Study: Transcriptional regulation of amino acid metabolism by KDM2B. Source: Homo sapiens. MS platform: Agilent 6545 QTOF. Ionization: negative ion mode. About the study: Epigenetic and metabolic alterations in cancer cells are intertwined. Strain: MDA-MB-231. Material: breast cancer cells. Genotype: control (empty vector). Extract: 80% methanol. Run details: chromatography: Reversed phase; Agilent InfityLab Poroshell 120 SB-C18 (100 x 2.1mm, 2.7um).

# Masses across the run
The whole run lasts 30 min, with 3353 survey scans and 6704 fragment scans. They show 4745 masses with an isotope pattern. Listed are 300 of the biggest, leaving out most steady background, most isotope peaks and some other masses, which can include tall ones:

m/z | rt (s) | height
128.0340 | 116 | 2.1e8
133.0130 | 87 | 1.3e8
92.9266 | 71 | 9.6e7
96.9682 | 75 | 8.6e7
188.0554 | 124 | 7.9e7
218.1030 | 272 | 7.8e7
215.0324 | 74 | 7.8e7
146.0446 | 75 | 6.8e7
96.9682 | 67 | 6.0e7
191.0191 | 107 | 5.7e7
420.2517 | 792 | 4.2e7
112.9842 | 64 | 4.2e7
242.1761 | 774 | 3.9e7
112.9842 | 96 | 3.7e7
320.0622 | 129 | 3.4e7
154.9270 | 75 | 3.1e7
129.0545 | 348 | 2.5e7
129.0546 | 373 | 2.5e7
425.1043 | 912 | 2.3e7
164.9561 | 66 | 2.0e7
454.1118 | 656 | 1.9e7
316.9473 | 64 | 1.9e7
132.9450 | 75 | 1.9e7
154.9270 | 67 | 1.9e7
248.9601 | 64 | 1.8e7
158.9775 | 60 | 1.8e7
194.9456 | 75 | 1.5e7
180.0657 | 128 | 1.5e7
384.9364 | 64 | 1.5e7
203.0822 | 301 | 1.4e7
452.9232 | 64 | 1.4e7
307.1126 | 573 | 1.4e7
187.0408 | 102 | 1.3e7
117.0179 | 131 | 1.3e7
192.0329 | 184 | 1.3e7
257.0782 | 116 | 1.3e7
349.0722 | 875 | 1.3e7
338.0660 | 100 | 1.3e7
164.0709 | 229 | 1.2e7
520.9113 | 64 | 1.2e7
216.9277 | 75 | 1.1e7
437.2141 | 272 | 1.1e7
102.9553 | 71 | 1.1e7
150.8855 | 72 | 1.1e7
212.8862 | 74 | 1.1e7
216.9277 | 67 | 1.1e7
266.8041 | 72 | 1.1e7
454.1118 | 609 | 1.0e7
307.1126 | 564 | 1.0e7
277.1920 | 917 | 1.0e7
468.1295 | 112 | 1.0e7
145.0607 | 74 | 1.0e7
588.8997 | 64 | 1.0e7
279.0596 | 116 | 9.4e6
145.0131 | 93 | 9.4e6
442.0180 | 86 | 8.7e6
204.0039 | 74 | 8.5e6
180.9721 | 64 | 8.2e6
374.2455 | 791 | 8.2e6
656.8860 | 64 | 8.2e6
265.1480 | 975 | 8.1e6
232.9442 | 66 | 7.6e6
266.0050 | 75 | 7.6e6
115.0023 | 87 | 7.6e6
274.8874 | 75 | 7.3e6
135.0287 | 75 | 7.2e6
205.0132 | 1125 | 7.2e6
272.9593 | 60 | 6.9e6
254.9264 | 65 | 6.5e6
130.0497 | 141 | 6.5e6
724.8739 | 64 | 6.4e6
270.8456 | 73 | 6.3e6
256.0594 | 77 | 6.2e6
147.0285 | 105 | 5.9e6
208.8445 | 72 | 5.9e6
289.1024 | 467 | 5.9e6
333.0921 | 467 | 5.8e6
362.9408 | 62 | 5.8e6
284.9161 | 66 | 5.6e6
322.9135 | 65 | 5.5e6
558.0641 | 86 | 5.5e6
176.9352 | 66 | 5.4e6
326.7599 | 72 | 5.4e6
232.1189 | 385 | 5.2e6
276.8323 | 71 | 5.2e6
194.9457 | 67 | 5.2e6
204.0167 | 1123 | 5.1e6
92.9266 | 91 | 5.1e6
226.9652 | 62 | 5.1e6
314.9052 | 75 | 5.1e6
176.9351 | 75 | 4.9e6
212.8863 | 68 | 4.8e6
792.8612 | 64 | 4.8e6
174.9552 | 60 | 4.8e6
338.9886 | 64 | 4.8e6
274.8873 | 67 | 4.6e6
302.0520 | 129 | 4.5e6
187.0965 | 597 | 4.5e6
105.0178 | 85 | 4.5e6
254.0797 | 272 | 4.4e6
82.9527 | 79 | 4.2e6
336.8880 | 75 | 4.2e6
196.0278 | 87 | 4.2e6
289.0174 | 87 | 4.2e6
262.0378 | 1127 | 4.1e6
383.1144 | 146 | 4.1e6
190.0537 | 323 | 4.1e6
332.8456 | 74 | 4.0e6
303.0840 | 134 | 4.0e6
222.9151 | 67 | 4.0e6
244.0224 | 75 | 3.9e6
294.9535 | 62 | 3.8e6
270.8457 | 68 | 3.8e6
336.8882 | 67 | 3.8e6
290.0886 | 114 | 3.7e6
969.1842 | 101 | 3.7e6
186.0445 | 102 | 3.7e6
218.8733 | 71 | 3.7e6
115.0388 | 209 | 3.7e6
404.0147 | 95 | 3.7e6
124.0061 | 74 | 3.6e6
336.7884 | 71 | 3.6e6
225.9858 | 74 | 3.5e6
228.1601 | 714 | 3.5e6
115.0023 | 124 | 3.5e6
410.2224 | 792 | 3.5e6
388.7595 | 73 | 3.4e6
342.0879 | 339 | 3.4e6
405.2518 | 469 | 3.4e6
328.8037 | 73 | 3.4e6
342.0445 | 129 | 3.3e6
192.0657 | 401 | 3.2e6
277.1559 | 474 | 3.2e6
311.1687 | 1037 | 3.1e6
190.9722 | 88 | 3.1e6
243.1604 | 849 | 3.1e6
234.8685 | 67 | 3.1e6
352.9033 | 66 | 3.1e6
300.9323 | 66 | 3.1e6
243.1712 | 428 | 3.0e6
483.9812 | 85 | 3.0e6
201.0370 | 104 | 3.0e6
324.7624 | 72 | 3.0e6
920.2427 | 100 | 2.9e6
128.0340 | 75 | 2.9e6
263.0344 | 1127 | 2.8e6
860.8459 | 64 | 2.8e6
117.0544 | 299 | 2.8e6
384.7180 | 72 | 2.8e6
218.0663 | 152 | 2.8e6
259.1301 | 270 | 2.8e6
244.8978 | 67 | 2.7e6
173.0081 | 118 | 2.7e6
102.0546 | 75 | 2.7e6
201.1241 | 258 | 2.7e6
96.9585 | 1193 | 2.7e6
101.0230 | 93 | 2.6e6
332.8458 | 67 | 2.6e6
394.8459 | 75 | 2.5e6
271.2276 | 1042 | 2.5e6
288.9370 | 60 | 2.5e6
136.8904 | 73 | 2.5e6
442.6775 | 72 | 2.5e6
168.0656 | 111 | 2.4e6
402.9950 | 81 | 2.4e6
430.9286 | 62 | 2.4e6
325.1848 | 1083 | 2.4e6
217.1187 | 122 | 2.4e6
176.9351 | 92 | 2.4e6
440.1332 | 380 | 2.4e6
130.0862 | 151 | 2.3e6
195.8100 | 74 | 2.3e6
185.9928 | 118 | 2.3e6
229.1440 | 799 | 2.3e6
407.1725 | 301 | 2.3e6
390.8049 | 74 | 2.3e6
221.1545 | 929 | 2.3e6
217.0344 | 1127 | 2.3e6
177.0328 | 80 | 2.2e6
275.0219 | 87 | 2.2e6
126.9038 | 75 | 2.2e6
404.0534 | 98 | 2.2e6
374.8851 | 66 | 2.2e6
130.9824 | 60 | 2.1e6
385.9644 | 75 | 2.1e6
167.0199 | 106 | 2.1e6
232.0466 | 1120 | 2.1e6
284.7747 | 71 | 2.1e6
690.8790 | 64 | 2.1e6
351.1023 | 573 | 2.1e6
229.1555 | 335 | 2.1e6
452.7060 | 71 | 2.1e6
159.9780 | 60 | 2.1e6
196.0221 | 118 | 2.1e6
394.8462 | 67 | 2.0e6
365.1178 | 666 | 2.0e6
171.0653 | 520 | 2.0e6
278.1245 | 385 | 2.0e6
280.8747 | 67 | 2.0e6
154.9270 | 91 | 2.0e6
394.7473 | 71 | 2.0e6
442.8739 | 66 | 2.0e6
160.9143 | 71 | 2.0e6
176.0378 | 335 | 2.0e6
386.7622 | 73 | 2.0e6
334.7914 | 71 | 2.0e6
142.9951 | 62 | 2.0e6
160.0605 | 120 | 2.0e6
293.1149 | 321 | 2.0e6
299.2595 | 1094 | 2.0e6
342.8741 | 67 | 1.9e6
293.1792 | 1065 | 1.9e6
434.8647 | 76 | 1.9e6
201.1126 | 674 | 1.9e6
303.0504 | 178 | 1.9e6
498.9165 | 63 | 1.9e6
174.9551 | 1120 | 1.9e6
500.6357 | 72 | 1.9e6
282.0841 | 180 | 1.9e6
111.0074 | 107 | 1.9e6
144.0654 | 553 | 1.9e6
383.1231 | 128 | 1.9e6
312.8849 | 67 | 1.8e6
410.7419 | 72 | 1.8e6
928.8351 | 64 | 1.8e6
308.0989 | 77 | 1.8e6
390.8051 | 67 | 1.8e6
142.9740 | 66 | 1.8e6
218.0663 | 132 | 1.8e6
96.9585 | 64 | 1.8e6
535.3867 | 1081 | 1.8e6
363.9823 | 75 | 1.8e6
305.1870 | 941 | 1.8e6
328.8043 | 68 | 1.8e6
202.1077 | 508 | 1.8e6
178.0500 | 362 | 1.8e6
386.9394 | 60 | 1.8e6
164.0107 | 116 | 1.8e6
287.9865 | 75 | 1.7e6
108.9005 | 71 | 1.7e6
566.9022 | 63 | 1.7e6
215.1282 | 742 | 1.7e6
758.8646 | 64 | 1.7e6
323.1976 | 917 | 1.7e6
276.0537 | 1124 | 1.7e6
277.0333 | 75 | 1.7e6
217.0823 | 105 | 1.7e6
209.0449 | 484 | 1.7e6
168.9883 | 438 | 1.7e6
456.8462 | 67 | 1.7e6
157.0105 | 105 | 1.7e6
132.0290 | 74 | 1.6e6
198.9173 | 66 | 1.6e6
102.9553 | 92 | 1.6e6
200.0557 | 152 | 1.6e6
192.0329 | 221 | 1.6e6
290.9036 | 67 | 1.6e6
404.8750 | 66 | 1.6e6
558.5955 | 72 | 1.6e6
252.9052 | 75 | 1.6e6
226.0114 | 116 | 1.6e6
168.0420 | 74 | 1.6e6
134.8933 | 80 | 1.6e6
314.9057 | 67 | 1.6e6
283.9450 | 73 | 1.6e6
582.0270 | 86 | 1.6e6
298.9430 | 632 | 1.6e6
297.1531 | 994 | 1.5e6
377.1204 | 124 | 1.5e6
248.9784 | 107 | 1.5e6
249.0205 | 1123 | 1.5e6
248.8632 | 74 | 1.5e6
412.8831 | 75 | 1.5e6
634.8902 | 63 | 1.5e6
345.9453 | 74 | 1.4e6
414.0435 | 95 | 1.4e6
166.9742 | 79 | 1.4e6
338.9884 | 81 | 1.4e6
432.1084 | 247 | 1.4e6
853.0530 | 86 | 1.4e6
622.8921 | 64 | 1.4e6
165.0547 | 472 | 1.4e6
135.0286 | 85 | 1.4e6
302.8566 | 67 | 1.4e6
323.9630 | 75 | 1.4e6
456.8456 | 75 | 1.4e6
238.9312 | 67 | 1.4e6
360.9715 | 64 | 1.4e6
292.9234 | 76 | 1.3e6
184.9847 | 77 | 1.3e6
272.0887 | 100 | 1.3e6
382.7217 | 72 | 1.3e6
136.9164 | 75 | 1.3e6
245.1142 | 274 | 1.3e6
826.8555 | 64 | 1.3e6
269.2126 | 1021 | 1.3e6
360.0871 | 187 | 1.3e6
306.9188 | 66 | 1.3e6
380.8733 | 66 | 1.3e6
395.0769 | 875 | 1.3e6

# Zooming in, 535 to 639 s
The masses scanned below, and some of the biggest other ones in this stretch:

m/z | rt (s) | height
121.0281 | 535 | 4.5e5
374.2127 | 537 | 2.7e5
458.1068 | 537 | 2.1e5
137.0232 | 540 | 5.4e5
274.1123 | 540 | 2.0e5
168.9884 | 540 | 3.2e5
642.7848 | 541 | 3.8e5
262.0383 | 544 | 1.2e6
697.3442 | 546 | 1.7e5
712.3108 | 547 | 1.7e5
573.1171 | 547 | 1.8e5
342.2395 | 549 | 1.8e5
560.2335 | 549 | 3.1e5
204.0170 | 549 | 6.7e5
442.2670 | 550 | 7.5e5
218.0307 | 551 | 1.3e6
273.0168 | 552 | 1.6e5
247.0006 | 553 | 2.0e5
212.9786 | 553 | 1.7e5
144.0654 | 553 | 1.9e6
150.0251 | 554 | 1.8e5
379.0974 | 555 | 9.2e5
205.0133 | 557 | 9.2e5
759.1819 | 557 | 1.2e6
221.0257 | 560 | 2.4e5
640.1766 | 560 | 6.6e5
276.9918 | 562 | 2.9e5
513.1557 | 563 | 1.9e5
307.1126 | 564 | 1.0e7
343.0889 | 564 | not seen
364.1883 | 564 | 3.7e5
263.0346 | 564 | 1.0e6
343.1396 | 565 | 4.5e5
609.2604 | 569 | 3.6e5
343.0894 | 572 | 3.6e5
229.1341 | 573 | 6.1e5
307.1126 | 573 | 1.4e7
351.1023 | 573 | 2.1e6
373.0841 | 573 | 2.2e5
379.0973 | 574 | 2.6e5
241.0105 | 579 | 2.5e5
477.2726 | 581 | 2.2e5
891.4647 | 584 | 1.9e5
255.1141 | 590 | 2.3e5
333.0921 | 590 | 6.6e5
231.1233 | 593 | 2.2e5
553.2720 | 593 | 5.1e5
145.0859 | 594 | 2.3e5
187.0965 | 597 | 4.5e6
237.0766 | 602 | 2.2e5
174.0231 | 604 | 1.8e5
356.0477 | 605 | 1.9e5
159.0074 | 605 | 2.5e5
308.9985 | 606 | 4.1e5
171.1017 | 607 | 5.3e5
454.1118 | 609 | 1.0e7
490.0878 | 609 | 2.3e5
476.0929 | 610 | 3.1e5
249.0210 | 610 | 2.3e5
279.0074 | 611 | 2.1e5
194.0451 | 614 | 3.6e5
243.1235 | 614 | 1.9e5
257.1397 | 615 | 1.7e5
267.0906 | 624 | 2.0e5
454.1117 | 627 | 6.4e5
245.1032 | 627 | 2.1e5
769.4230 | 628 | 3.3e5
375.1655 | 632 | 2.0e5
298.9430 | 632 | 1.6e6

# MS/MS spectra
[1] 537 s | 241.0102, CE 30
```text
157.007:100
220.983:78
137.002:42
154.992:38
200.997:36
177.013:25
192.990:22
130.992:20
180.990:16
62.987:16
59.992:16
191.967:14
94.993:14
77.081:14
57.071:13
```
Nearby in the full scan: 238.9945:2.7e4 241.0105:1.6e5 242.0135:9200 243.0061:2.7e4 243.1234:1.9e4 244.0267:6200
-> Ion formula probably C6H4F7O2-.

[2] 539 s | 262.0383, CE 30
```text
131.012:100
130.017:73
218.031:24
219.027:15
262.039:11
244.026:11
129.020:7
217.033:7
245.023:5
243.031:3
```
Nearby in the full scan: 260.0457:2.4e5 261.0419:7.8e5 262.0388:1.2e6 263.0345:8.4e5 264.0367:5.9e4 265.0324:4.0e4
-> Likely metal adduct ion. (p = 0.60)

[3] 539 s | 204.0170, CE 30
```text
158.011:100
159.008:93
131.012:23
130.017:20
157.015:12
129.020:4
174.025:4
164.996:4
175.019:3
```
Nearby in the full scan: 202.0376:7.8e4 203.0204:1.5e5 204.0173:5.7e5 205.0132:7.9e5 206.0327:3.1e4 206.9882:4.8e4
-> Losses from the precursor: CH2O2 to 158.011, C2H2O3 to 130.017. No confident formula. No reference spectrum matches.

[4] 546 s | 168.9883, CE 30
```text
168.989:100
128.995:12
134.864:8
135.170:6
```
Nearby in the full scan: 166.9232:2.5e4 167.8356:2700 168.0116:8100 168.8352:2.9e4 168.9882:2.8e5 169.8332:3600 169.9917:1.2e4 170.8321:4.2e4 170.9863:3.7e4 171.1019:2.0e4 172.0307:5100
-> Likely inorganic or metal-containing ion. A better scan would help confirm this. (p = 0.78)

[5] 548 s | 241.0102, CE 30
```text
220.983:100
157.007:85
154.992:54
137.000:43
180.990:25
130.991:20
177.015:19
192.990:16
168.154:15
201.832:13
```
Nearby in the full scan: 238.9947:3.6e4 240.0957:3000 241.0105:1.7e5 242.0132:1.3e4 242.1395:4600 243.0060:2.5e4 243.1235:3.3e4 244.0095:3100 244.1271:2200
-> Ion formula probably C6H4F7O2-.

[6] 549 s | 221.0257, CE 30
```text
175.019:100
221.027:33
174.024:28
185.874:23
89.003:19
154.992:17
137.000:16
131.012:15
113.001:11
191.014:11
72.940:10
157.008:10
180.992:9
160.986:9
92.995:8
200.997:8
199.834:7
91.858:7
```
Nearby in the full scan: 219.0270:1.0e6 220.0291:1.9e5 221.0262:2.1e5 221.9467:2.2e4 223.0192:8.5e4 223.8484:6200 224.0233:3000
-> Losses from the precursor: CH2O to 191.014, CH2O2 to 175.019. No confident formula. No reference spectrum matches.

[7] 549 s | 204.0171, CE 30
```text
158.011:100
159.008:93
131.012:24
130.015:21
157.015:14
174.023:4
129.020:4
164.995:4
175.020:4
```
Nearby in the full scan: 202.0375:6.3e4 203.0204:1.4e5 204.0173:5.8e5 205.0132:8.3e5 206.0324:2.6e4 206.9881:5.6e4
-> Losses from the precursor: CH2O2 to 158.011, C2H2O3 to 130.015. No confident formula. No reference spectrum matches.

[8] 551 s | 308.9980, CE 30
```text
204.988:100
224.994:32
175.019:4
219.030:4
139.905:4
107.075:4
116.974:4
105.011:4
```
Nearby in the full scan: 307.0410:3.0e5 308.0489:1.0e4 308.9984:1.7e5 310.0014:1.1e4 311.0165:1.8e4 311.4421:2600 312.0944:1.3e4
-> Ion C7H5F7NaO4-, likely [M-H+HCOONa]- of C6H5F7O2; structure open. This ion alone may not settle the call. (p = 0.84).
Peak formulas, by exact mass: 224.994 C6H3F5NaO2- (loss of CH2F2O2)

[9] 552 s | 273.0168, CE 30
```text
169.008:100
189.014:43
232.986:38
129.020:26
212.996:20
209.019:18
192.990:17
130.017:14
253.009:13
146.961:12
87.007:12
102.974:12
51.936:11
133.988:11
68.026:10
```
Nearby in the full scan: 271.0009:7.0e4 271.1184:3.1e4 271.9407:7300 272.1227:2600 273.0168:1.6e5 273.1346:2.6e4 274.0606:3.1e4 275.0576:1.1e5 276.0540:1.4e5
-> Losses from the precursor: HF to 253.009. No confident formula. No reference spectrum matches.

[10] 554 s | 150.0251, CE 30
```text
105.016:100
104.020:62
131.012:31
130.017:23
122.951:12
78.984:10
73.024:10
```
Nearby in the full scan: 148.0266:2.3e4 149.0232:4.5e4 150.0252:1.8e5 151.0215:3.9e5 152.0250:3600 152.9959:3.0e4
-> Losses from the precursor: HF to 130.017, CH2O2 to 104.020. No confident formula. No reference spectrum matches.

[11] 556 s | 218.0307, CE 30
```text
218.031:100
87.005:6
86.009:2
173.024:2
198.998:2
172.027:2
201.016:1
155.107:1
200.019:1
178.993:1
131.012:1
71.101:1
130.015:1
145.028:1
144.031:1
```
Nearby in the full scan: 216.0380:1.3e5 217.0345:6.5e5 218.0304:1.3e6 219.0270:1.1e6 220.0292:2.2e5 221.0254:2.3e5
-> Losses from the precursor: H2O to 200.019. No confident formula. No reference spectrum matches.

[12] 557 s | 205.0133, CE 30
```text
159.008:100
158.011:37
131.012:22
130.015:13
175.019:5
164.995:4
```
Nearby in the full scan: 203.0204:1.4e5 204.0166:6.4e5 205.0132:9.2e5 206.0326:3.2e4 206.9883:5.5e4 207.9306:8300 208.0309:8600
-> Ion formula probably C10H5O5-. This ion alone may not settle the call. (p = 0.56)

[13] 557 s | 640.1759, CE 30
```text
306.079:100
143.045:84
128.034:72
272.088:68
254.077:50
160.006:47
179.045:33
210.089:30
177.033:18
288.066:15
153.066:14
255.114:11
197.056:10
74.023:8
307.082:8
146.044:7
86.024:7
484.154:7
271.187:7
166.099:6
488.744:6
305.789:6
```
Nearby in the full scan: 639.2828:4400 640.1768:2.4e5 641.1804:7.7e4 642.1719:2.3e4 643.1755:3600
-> Ranked ion formulas (unconfirmed): C23H35N3O16P-, score 0.09. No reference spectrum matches.

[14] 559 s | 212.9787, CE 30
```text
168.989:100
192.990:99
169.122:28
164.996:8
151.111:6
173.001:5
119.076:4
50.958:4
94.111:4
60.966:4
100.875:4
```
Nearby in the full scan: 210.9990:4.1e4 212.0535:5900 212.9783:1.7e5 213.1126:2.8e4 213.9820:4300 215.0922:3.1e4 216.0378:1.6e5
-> Ion formula C4F7O2-; adduct and structure open. A better scan would help confirm this.

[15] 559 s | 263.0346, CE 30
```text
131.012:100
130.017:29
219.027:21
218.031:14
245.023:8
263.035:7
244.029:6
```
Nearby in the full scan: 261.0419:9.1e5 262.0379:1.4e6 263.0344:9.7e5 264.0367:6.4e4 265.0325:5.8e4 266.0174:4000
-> The ion at 131.012 would be the monomer if this is a proton-bound dimer. Ranked ion formulas (unconfirmed): C8H11N2O6S-, score 0.79. If right, neutral C8H12N2O6S, [M-H]-. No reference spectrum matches.

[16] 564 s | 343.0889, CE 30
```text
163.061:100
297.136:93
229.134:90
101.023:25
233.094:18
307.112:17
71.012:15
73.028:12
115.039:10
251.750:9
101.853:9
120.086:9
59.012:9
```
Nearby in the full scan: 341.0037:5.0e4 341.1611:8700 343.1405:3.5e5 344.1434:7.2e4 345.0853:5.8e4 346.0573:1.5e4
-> Ion formula probably C15H20ClN2O3S-. This ion alone may not settle the call. Much of the strong signal is not assigned to this ion.

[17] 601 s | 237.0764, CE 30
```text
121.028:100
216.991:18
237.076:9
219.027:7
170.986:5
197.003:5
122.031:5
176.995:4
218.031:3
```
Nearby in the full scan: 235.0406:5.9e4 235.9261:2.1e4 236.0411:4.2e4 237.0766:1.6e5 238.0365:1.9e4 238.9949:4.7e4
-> Ranked ion formulas (unconfirmed): C12H13O5-, score 0.66. If right, neutral C12H14O5, [M-H]-. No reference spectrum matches.

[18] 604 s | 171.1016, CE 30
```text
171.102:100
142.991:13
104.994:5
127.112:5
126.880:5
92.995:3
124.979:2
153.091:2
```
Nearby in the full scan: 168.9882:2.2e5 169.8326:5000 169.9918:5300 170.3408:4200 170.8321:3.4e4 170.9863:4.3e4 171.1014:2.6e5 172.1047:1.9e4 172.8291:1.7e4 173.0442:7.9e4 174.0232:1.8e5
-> Losses from the precursor: CO2 to 127.112. No confident formula. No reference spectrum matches.

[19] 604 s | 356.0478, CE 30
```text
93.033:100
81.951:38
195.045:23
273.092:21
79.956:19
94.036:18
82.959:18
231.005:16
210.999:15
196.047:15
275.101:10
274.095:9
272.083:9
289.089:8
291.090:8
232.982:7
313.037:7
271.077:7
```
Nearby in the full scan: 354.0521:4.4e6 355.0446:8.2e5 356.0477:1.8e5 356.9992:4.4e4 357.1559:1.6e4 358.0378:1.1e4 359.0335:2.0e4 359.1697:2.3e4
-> Ranked ion formulas (unconfirmed): C14H15ClN3O4S-, score 0.52. If right, neutral C14H16ClN3O4S, [M-H]-. If C14H15ClN3O4S-: fragments: 275.101 C14H15N2O4-, 232.982 C12H6ClOS-, 93.033 C6H5O-. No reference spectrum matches.

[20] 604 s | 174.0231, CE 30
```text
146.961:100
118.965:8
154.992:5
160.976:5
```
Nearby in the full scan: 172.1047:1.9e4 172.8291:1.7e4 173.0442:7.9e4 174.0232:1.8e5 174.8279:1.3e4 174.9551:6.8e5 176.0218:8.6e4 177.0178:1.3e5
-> Likely inorganic or metal-containing ion. (p = 0.80)

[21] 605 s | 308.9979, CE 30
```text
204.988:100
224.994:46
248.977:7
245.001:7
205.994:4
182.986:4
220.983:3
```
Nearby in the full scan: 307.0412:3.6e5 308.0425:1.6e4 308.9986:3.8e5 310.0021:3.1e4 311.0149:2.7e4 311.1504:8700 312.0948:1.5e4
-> Ion C7H5F7NaO4-, likely [M-H+HCOONa]- of C6H5F7O2; structure open. This ion alone may not settle the call. (p = 0.85).
Peak formulas, by exact mass: 224.994 C6H3F5NaO2- (loss of CH2F2O2); 248.977 C7F7O2-

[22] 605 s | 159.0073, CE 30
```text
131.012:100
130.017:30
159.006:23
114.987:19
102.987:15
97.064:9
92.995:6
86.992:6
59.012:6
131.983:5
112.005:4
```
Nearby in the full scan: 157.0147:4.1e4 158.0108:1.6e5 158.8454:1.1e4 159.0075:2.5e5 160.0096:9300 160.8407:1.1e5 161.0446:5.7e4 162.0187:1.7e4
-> Ion C9H3O3-, likely [M-H]- of C9H4O3; structure open. (p = 0.84)

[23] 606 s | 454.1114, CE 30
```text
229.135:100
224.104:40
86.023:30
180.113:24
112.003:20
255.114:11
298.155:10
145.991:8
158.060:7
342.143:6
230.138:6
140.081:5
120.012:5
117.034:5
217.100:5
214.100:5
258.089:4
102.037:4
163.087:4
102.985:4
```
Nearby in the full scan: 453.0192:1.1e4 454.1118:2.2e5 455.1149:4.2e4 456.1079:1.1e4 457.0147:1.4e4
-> Ion formula probably C19H24N3O6S2-.

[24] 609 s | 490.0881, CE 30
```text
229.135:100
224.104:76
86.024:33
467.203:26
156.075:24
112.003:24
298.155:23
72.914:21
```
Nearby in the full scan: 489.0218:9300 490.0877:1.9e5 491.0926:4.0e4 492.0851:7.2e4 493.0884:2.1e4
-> Comes out with scan 23, and together they fit one molecule, C19H25N3O6S2, as [M-H]- there and [M+Cl]- here. From this scan alone: No confident formula. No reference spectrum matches.

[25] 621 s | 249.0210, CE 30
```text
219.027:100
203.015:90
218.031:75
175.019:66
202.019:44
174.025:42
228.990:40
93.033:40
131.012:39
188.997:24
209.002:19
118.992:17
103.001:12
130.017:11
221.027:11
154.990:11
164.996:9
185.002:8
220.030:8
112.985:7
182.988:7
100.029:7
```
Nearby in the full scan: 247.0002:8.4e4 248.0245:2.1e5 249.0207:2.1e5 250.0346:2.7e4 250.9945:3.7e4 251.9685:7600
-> Losses from the precursor: CH2O2 to 203.015, C2H2O3 to 175.019. No confident formula. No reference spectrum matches.

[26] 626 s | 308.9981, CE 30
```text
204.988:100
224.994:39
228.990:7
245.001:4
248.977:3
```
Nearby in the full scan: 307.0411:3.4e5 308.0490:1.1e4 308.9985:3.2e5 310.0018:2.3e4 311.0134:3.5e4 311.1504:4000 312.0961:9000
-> Ion C7H5F7NaO4-, likely [M-H+HCOONa]- of C6H5F7O2; structure open. This ion alone may not settle the call. (p = 0.85).
Peak formulas, by exact mass: 224.994 C6H3F5NaO2- (loss of CH2F2O2)

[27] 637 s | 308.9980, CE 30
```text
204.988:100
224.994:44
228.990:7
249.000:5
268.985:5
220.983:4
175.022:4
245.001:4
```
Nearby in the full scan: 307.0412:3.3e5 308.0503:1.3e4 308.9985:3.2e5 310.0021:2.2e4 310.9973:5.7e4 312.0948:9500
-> Ion formula probably C7H5F7NaO4-. This ion alone may not settle the call. (p = 0.72).
Peak formulas, by exact mass: 224.994 C6H3F5NaO2- (loss of CH2F2O2)

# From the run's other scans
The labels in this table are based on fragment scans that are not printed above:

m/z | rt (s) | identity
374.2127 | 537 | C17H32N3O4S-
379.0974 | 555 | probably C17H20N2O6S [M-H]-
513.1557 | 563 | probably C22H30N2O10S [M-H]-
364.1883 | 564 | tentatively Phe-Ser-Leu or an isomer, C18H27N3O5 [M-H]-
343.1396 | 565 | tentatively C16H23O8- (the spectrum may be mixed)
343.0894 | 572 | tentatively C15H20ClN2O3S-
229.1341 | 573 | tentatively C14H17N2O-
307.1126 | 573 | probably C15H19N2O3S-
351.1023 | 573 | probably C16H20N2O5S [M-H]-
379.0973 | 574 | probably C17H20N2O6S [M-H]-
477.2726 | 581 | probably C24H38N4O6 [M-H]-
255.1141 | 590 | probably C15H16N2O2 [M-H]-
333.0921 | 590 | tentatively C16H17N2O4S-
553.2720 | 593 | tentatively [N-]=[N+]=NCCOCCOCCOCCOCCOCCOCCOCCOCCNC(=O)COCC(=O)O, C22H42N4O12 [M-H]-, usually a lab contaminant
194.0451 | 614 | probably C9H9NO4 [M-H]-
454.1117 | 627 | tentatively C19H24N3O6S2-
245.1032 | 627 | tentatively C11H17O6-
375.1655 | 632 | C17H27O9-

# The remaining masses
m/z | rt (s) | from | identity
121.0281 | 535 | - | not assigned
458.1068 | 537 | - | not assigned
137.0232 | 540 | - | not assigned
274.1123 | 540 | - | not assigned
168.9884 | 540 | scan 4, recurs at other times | probably an inorganic or metal-containing ion (perhaps background, or a peak's tail)
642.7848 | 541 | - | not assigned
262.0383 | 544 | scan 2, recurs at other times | probably a metal adduct ion (perhaps background, or a peak's tail)
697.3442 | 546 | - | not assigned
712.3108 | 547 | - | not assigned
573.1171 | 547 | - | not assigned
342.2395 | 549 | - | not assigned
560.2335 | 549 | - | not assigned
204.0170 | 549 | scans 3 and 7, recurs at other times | not assigned (perhaps background, or a peak's tail)
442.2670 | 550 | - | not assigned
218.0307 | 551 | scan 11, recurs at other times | not assigned (perhaps background, or a peak's tail)
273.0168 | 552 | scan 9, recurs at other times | not assigned (perhaps background, or a peak's tail)
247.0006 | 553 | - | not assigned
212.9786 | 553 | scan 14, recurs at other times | probably C4F7O2- (perhaps background, or a peak's tail)
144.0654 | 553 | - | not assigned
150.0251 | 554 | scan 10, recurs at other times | not assigned (perhaps background, or a peak's tail)
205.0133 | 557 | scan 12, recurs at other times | tentatively C10H5O5- (perhaps background, or a peak's tail)
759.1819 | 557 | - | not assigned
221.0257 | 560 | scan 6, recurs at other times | not assigned (perhaps background, or a peak's tail)
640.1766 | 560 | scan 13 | not assigned
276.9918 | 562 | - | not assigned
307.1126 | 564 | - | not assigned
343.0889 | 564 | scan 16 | tentatively C15H20ClN2O3S- (the spectrum may be mixed) (not in the survey scan, so doubtful)
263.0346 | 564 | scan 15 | not assigned
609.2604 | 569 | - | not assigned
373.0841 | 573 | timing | probably [M+Na-2H]- of the molecule that gives 351.1023 (C16H20N2O5S)
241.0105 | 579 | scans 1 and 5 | tentatively C6H4F7O2-
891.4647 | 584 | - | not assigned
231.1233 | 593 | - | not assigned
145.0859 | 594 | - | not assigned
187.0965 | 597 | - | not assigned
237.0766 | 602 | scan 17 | not assigned
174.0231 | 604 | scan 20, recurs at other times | probably an inorganic or metal-containing ion (perhaps background, or a peak's tail)
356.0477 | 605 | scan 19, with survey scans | probably an isotope peak of 353.0494
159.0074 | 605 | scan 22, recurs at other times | probably C9H4O3 [M-H]- (perhaps background, or a peak's tail)
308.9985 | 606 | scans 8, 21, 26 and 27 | probably C6H5F7O2 [M-H+HCOONa]-
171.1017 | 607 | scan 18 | not assigned
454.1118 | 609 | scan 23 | tentatively C19H24N3O6S2-, which with 490.0878 and 476.0929 fits [M-H]- of C19H25N3O6S2
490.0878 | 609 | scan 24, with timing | probably [M+Cl]- of the molecule that gives 454.1118 (tentatively C19H25N3O6S2)
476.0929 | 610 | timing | probably [M+Na-2H]- of the molecule that gives 454.1118 (tentatively C19H25N3O6S2)
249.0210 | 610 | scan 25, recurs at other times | not assigned (perhaps background, or a peak's tail)
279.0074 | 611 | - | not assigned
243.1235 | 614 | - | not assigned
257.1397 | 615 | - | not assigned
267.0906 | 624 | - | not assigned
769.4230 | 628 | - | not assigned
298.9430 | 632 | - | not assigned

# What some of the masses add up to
- At 573 s, 2 masses probably come from one molecule, C16H20N2O5S: 351.1023 [M-H]- and 373.0841 [M+Na-2H]-.
- At 609 s, 3 masses probably come from one molecule, C19H25N3O6S2: 454.1118 [M-H]-, 490.0878 [M+Cl]- and 476.0929 [M+Na-2H]-.